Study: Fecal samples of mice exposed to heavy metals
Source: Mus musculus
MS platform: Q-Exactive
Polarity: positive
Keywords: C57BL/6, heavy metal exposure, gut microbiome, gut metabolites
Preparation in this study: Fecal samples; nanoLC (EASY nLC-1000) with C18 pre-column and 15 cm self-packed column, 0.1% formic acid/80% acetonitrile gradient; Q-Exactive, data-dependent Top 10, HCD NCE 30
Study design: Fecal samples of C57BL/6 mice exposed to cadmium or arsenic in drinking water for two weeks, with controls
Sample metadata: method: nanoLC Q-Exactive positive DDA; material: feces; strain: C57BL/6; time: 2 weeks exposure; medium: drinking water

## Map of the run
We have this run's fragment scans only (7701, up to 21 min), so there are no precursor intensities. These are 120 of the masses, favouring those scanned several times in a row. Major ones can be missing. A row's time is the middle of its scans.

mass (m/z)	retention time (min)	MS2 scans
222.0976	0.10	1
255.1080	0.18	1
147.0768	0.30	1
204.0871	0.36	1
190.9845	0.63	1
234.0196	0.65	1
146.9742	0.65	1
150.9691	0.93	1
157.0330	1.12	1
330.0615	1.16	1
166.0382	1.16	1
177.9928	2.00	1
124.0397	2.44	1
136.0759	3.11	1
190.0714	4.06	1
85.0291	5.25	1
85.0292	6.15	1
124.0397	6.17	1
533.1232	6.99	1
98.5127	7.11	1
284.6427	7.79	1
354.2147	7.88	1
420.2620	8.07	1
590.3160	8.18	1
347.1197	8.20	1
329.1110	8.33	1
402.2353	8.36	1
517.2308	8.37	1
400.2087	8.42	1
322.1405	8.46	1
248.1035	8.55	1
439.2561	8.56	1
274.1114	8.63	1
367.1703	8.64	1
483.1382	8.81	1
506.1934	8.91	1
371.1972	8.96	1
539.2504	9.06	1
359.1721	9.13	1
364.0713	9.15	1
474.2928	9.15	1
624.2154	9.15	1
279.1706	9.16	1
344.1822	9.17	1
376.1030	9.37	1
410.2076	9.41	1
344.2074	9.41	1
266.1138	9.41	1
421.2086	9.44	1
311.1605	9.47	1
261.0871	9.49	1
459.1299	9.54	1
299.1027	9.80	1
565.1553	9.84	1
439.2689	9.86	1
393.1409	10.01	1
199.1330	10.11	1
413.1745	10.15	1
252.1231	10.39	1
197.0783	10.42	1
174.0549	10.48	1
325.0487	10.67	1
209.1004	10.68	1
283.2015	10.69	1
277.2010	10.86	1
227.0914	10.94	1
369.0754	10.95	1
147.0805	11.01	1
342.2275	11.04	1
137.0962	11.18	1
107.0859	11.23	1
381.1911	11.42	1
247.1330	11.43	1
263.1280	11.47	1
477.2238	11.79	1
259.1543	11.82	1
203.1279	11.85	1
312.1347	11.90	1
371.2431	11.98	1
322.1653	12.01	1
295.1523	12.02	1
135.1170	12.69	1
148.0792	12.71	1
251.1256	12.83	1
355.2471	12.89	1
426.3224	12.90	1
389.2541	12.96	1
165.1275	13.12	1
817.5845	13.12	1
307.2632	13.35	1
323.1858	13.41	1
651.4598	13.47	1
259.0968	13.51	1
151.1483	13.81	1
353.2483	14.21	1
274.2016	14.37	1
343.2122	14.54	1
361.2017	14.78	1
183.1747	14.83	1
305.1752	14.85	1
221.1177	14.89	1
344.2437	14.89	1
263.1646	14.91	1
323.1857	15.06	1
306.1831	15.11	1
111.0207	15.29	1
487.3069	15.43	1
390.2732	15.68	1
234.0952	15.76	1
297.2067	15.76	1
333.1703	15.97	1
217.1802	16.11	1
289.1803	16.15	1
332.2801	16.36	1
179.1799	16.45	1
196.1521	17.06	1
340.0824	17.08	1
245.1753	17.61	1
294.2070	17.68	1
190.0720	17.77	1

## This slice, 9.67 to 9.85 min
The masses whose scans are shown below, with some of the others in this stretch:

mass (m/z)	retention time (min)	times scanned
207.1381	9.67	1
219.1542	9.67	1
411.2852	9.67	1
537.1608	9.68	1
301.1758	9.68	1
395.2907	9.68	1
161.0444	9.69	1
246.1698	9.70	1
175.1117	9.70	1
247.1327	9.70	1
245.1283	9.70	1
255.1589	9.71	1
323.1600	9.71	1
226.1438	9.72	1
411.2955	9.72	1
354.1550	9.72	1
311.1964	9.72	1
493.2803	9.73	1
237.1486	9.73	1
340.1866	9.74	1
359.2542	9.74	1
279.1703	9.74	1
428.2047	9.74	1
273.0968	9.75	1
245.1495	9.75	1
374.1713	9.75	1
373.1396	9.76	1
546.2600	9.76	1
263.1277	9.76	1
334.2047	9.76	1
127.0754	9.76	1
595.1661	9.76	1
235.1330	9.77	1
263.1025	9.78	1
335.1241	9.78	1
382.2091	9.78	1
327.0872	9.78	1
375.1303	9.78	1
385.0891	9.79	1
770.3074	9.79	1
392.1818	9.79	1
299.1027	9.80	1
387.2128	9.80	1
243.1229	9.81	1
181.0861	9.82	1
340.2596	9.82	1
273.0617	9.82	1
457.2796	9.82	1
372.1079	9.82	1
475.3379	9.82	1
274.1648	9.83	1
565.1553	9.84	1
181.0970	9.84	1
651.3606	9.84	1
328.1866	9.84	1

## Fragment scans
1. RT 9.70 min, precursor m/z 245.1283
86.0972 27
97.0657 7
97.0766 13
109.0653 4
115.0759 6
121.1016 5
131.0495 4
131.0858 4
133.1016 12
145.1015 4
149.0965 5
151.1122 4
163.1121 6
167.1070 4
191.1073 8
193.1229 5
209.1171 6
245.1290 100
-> [M+H]+ of C14H16N2O2; a weak lead is cyclo(L-Phe-D-Pro), O=C1NC(Cc2ccccc2)C(=O)N2CCCC12 or something close to it. A better scan would help confirm this. Estimated probability 0.55.
Peaks: 86.0972 C5H12N+ loss of C9H5NO2; 97.0657 C6H9O+ loss of C8H8N2O; 97.0766 C5H9N2+ loss of C9H8O2; 109.0653 C7H9O+ loss of C7H8N2O; 115.0759 C6H11O2+ loss of C8H6N2; 121.1016 C9H13+ loss of C5H4N2O2; 131.0495 C9H7O+ loss of C5H10N2O; 131.0858 C10H11+ loss of C4H6N2O2; 133.1016 C10H13+ loss of C4H4N2O2; 145.1015 C11H13+ loss of C3H4N2O2; 149.0965 C10H13O+ loss of C4H4N2O; 151.1122 C10H15O+ loss of C4H2N2O; 163.1121 C11H15O+ loss of C3H2N2O; 167.1070 C10H15O2+ loss of C4H2N2; 191.1073 C12H15O2+ loss of C2H2N2; 245.1290 C14H17N2O2+ precursor

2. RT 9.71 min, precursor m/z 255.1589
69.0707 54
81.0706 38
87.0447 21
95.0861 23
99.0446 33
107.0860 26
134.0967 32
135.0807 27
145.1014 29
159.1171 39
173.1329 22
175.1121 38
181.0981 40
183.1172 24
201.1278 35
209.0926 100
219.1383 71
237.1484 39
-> Losses from the precursor: H2O to 237.1484, 2 H2O to 219.1383, 3 H2O to 201.1278. Low-mass fragments fit 134.0967 C9H12N+, 107.0860 C8H11+, 99.0446 C5H7O2+, 95.0861 C7H11+, 87.0447 C4H7O2+, 81.0706 C6H9+, 69.0707 C5H9+.

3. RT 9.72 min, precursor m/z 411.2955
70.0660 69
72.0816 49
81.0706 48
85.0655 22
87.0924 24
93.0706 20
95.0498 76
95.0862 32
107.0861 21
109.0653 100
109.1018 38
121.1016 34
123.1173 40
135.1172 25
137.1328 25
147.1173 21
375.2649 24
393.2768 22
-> Low-mass fragments fit 147.1173 C11H15+, 137.1328 C10H17+, 135.1172 C10H15+, 123.1173 C9H15+, 121.1016 C9H13+, 109.1018 C8H13+, 109.0653 C7H9O+, 107.0861 C8H11+, 95.0862 C7H11+, 95.0498 C6H7O+, 93.0706 C7H9+, 87.0924 C4H11N2+, 85.0655 C5H9O+, 81.0706 C6H9+, 72.0816 C4H10N+, 70.0660 C4H8N+.

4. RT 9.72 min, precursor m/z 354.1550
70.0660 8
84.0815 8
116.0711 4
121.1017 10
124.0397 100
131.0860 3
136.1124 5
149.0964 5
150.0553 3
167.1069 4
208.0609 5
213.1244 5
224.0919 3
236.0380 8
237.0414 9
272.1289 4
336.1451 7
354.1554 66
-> Likely formula C17H23NO7 ([M+H]+, ion C17H24NO7+). A better scan would help confirm this. Estimated probability 0.81.
Peaks: 70.0660 C4H8N+; 84.0815 C5H10N+; 121.1017 C9H13+; 124.0397 C6H6NO2+; 136.1124 C9H14N+; 149.0964 C10H13O+; 208.0609 C10H10NO4+ loss of C7H14O3; 237.0414 C11H9O6+ loss of C6H15NO; 336.1451 C17H22NO6+ loss of H2O; 354.1554 C17H24NO7+ precursor

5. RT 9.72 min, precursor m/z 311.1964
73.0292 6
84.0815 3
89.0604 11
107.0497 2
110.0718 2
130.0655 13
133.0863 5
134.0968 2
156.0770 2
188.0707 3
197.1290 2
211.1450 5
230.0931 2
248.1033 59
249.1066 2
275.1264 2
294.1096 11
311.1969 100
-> Low-mass fragments fit 89.0604 C4H9O2+, 84.0815 C5H10N+, 73.0292 C3H5O2+.

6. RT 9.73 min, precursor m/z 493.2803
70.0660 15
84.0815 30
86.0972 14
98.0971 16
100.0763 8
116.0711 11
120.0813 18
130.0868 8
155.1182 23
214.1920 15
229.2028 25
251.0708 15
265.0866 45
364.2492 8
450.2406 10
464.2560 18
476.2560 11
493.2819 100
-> Tentative composition C28H37N4O4+. Estimated probability 0.65. Likely class: 2-arylbenzofuran flavonoids.
Peaks: 70.0660 C4H8N+; 84.0815 C5H10N+; 86.0972 C5H12N+; 98.0971 C6H12N+; 100.0763 C5H10NO+; 116.0711 C5H10NO2+; 120.0813 C8H10N+; 130.0868 C6H12NO2+; 155.1182 C8H15N2O+; 214.1920 C11H24N3O+; 229.2028 C11H25N4O+; 251.0708 C16H11O3+; 265.0866 C17H13O3+; 450.2406 C26H32N3O4+ loss of C2H5N; 464.2560 C27H34N3O4+ loss of CH3N; 476.2560 C28H34N3O4+ loss of NH3; 493.2819 C28H37N4O4+ precursor
Candidates for C28H36N4O4 [M+H]+, with the chance of each: O=C1C2c3cc(ccc3OC2c2ccc(O)cc2)C2CC(O)=NCCCN1CCCCNCCCN2 (0.43); not listed (0.57)

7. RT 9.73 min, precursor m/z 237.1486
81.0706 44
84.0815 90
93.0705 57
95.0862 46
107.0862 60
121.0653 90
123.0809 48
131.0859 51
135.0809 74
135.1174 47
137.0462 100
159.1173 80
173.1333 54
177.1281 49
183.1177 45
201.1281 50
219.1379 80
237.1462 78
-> Losses from the precursor: H2O to 219.1379, 2 H2O to 201.1281, C2H4O2 to 177.1281, CH2O2 + H2O to 173.1333. Low-mass fragments fit 173.1333 C13H17+, 159.1173 C12H15+, 135.1174 C10H15+, 131.0859 C10H11+, 107.0862 C8H11+, 95.0862 C7H11+, 93.0705 C7H9+, 84.0815 C5H10N+, 81.0706 C6H9+.

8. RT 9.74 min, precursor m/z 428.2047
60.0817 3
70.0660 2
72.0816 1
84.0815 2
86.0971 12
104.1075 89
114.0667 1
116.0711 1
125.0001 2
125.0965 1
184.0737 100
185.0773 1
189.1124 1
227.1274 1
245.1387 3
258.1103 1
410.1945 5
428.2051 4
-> Tentatively the lipid LPC 9:1;O2 (C17H34NO9P, [M+H]+). Estimated probability 0.65.
Peaks: 86.0971 C5H12N+; 104.1075 C5H14NO+; 184.0737 C5H15NO4P+; 410.1945 C17H33NO8P+ loss of H2O; 428.2051 C17H35NO9P+ precursor

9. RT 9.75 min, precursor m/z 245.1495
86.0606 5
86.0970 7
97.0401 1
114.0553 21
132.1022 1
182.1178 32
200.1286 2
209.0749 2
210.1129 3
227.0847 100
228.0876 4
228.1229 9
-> Tentative composition C11H21N2O4+. A better scan would help confirm this. Much of the strong signal is not assigned to this ion.

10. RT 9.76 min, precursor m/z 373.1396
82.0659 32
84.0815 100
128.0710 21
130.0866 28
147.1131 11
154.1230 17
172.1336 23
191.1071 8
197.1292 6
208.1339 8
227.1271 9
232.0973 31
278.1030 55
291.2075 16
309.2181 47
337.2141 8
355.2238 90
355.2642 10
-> Low-mass fragments fit 147.1131 C6H15N2O2+, 84.0815 C5H10N+, 82.0659 C5H8N+.

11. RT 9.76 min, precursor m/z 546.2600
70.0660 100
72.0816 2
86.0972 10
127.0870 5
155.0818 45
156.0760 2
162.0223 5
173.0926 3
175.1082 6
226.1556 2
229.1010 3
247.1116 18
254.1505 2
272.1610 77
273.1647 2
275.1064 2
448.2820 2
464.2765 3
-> Low-mass fragments fit 86.0972 C5H12N+, 70.0660 C4H8N+.

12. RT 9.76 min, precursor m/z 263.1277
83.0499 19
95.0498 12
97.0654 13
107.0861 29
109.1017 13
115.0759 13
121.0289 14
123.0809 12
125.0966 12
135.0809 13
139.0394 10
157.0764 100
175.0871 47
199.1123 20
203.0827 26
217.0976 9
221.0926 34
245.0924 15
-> Tentative composition C15H19O4+. A better scan would help confirm this. Much of the strong signal is not assigned to this ion.

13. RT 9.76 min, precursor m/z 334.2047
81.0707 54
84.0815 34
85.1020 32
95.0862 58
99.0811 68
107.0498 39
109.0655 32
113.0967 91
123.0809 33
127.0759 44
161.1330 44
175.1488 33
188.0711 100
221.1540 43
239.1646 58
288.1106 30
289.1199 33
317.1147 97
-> Tentative composition C19H28NO4+. Estimated probability 0.74.
Peaks: 81.0707 C6H9+; 84.0815 C5H10N+; 85.1020 C6H13+; 95.0862 C7H11+; 99.0811 C6H11O+; 107.0498 C7H7O+; 109.0655 C7H9O+; 113.0967 C7H13O+; 123.0809 C8H11O+; 127.0759 C7H11O2+; 161.1330 C12H17+ loss of C7H11NO4; 175.1488 C13H19+ loss of C6H9NO4; 188.0711 C11H10NO2+ loss of C8H18O2; 221.1540 C14H21O2+ loss of C5H7NO2; 239.1646 C14H23O3+ loss of C5H5NO

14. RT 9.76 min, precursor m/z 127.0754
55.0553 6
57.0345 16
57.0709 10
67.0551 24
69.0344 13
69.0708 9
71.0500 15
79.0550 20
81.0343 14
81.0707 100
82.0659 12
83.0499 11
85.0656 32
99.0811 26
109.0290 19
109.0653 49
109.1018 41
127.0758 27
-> Likely formula C7H10O2 ([M+H]+, ion C7H11O2+). Estimated probability 0.84.
Peaks: 55.0553 C4H7+ loss of C3H4O2; 57.0345 C3H5O+ loss of C4H6O; 57.0709 C4H9+ loss of C3H2O2; 67.0551 C5H7+ loss of C2H4O2; 69.0344 C4H5O+ loss of C3H6O; 69.0708 C5H9+ loss of C2H2O2; 71.0500 C4H7O+ loss of C3H4O; 79.0550 C6H7+ loss of CH4O2; 81.0343 C5H5O+ loss of C2H6O; 81.0707 C6H9+ loss of CH2O2; 83.0499 C5H7O+ loss of C2H4O; 85.0656 C5H9O+ loss of C2H2O; 99.0811 C6H11O+ loss of CO; 109.0653 C7H9O+ loss of H2O; 127.0758 C7H11O2+ precursor
Candidates for C7H10O2 [M+H]+, with the chance of each: 5-methylhex-4-ene-2,3-dione, CC(=O)C(=O)C=C(C)C (0.08); 2-oxohept-3-enal, CCCC=CC(=O)C=O (0.06); CC1CC(C)C(=O)C1=O (0.06); 2-methylhex-2-enedial, CC(C=O)=CCCC=O (0.05); not listed (0.75)

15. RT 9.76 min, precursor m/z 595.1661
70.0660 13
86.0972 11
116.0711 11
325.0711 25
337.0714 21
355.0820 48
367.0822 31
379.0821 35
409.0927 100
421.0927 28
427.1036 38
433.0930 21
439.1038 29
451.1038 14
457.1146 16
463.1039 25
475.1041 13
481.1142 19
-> Low-mass fragments fit 116.0711 C5H10NO2+, 86.0972 C5H12N+, 70.0660 C4H8N+.

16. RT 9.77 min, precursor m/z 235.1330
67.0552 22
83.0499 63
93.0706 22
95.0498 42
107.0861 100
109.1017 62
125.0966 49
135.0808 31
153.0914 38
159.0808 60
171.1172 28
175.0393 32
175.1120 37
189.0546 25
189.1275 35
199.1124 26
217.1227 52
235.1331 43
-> Losses from the precursor: H2O to 217.1227, CH2O2 to 189.1275, C2H4O2 to 175.1120, CH2O2 + H2O to 171.1172. Low-mass fragments fit 171.1172 C13H15+, 109.1017 C8H13+, 107.0861 C8H11+, 95.0498 C6H7O+, 93.0706 C7H9+, 83.0499 C5H7O+, 67.0552 C5H7+.

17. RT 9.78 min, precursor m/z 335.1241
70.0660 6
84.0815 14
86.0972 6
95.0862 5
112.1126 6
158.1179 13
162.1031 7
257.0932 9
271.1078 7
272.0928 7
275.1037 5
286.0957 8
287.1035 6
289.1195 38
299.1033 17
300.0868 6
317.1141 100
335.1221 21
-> Tentative composition C16H19N2O6+. A better scan would help confirm this. Estimated probability 0.75.
Peaks: 70.0660 C4H8N+; 84.0815 C5H10N+; 86.0972 C5H12N+; 95.0862 C7H11+; 112.1126 C7H14N+; 257.0932 C14H13N2O3+ loss of C2H6O3; 271.1078 C15H15N2O3+ loss of CH2O2 + H2O; 272.0928 C15H14NO4+ loss of CH5NO2; 275.1037 C14H15N2O4+ loss of C2H4O2; 287.1035 C15H15N2O4+ loss of CH4O2; 289.1195 C15H17N2O4+ loss of CH2O2; 299.1033 C16H15N2O4+ loss of 2 H2O; 300.0868 C16H14NO5+ loss of H2O + NH3; 317.1141 C16H17N2O5+ loss of H2O; 335.1221 C16H19N2O6+ precursor

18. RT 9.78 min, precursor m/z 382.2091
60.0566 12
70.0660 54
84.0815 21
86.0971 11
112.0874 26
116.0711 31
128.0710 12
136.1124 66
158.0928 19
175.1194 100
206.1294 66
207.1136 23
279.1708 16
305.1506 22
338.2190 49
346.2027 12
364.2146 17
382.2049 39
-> Losses from the precursor: CO2 to 338.2190. Low-mass fragments fit 158.0928 C6H12N3O2+, 136.1124 C9H14N+, 116.0711 C5H10NO2+, 112.0874 C5H10N3+, 86.0971 C5H12N+, 84.0815 C5H10N+, 70.0660 C4H8N+. Candidate ion formulas, none certain: C17H28N5O5+, score 0.19.

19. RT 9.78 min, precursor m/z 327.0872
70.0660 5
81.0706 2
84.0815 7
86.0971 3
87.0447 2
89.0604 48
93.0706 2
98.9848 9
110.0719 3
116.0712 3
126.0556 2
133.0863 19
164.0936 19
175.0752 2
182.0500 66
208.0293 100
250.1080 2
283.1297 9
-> Tentatively CSc1nc(NC(=O)NC(C(=O)O)C(C)O)c2[nH]cnc2n1 (C11H14N6O4S, [M+H]+). Estimated probability 0.51.
Peaks: 70.0660 C4H8N+; 84.0815 C5H10N+; 89.0604 C4H9O2+; 164.0936 C7H10N5+ loss of C4H5NO4S; 208.0293 C7H6N5OS+ loss of C4H9NO3
Candidates for C11H14N6O4S [M+H]+, with the chance of each: CSc1nc(NC(=O)NC(C(=O)O)C(C)O)c2[nH]cnc2n1 (0.51); not listed (0.49)

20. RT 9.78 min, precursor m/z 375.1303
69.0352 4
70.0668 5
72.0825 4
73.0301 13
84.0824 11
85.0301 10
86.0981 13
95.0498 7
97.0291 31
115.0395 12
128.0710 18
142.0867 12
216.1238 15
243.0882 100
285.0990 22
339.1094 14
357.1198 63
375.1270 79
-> Losses from the precursor: H2O to 357.1198, 2 H2O to 339.1094, C5H8O4 to 243.0882. Candidate ion formulas, none certain: C17H19N4O6+, score 0.75. If right, neutral C17H18N4O6, [M+H]+. If C17H19N4O6+: assigned product ions: 357.1198 C17H17N4O5+, 339.1094 C17H15N4O4+, 285.0990 C14H13N4O3+, 142.0867 C7H12NO2+, 128.0710 C6H10NO2+, 115.0395 C5H7O3+, 97.0291 C5H5O2+, 95.0498 C6H7O+.

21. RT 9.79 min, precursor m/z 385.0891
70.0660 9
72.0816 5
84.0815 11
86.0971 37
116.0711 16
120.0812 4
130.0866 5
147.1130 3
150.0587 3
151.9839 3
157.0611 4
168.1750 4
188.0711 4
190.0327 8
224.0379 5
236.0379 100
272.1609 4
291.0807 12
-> Low-mass fragments fit 116.0711 C5H10NO2+, 86.0971 C5H12N+, 84.0815 C5H10N+, 70.0660 C4H8N+. Candidate ion formulas, none certain: C16H21N2O5S2+, score 0.37.

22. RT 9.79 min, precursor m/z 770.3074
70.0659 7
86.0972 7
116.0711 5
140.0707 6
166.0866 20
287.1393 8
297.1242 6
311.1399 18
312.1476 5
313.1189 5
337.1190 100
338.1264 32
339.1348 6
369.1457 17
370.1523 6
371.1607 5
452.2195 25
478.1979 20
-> Low-mass fragments fit 116.0711 C5H10NO2+, 86.0972 C5H12N+, 70.0659 C4H8N+.

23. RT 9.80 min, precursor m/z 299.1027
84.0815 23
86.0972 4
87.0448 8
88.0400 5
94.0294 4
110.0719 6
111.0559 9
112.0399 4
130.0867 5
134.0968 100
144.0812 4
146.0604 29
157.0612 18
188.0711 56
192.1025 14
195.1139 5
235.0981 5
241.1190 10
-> Tentative composition C16H15N2O4+. A better scan would help confirm this.

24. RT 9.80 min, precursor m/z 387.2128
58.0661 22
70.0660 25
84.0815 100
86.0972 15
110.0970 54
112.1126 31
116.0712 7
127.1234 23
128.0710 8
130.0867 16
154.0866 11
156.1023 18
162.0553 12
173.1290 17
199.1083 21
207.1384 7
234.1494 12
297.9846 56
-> Low-mass fragments fit 127.1234 C7H15N2+, 116.0712 C5H10NO2+, 112.1126 C7H14N+, 110.0970 C7H12N+, 86.0972 C5H12N+, 84.0815 C5H10N+, 70.0660 C4H8N+, 58.0661 C3H8N+.

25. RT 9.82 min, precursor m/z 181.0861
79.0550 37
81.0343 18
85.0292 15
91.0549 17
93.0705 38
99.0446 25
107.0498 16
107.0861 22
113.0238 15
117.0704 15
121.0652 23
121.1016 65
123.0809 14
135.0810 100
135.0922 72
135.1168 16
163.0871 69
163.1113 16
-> Likely formula C10H12O3 ([M+H]+, ion C10H13O3+). Estimated probability 0.85.
Peaks: 79.0550 C6H7+ loss of C4H6O3; 81.0343 C5H5O+ loss of C5H8O2; 85.0292 C4H5O2+ loss of C6H8O; 91.0549 C7H7+ loss of C3H6O3; 93.0705 C7H9+ loss of C3H4O3; 99.0446 C5H7O2+ loss of C5H6O; 107.0498 C7H7O+ loss of C3H6O2; 107.0861 C8H11+ loss of C2H2O3; 113.0238 C5H5O3+ loss of C5H8; 117.0704 C9H9+ loss of CH2O2 + H2O; 121.0652 C8H9O+ loss of C2H4O2; 123.0809 C8H11O+ loss of C2H2O2; 135.0810 C9H11O+ loss of CH2O2
Candidates for C10H12O3 [M+H]+, with the chance of each: Anisyl acetate, COc1ccc(COC(C)=O)cc1 (0.15); prop-2-enyl 3-(furan-2-yl)propanoate, C=CCOC(=O)CCc1ccco1 (0.04); not listed (0.81)

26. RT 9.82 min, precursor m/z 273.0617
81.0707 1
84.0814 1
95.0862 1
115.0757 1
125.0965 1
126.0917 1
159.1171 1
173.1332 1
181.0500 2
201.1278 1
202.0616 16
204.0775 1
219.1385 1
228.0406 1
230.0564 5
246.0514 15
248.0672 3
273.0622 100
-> Losses from the precursor: HCN to 246.0514, HNCO to 230.0564.

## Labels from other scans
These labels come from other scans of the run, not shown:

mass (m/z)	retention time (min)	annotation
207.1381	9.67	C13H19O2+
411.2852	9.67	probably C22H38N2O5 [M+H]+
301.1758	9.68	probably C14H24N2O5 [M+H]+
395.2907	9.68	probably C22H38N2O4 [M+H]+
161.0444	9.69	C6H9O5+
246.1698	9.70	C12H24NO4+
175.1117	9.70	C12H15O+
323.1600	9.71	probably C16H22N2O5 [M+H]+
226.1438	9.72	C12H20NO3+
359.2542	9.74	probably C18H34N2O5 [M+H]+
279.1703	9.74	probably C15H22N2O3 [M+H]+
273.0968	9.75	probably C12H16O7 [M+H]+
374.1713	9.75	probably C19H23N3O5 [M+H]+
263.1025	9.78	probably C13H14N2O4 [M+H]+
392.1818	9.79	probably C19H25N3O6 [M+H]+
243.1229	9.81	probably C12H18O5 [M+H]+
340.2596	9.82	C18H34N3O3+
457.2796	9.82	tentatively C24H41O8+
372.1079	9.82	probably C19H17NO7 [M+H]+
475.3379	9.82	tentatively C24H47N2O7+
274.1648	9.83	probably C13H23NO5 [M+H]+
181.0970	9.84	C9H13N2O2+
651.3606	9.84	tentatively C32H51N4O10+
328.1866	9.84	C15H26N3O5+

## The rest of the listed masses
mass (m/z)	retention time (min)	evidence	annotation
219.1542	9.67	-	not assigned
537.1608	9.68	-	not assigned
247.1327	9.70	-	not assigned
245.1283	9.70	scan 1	tentatively cyclo(L-Phe-D-Pro) or an isomer, C14H16N2O2 [M+H]+
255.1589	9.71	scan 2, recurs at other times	not assigned (perhaps background, or a peak's tail)
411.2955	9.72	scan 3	not assigned
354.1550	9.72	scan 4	probably C17H23NO7 [M+H]+
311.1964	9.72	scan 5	not assigned
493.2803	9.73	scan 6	tentatively C28H37N4O4+
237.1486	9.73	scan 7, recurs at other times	not assigned (perhaps background, or a peak's tail)
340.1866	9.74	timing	probably [M+NH4]+ of the molecule that gives 323.1600 (C16H22N2O5)
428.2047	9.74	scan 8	tentatively LPC 9:1;O2, C17H34NO9P [M+H]+
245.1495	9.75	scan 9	tentatively C11H21N2O4+ (the spectrum may be mixed)
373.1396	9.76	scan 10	not assigned
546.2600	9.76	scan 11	not assigned
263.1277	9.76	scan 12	tentatively C15H19O4+ (the spectrum may be mixed)
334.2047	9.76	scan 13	tentatively C19H28NO4+
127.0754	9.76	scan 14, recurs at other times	probably C7H10O2 [M+H]+ (perhaps background, or a peak's tail)
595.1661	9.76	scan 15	not assigned
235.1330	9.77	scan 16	not assigned
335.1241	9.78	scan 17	tentatively C16H19N2O6+
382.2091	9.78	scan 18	not assigned
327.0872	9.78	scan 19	tentatively CSc1nc(NC(=O)NC(C(=O)O)C(C)O)c2[nH]cnc2n1, C11H14N6O4S [M+H]+
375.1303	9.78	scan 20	not assigned
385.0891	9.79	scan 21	not assigned
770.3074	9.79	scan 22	not assigned
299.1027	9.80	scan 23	tentatively C16H15N2O4+
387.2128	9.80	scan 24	not assigned
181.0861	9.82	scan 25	probably C10H12O3 [M+H]+
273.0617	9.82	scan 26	not assigned
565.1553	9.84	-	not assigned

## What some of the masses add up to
- At 9.71 min, 2 masses probably come from one molecule, C16H22N2O5: 323.1600 [M+H]+ and 340.1866 [M+NH4]+.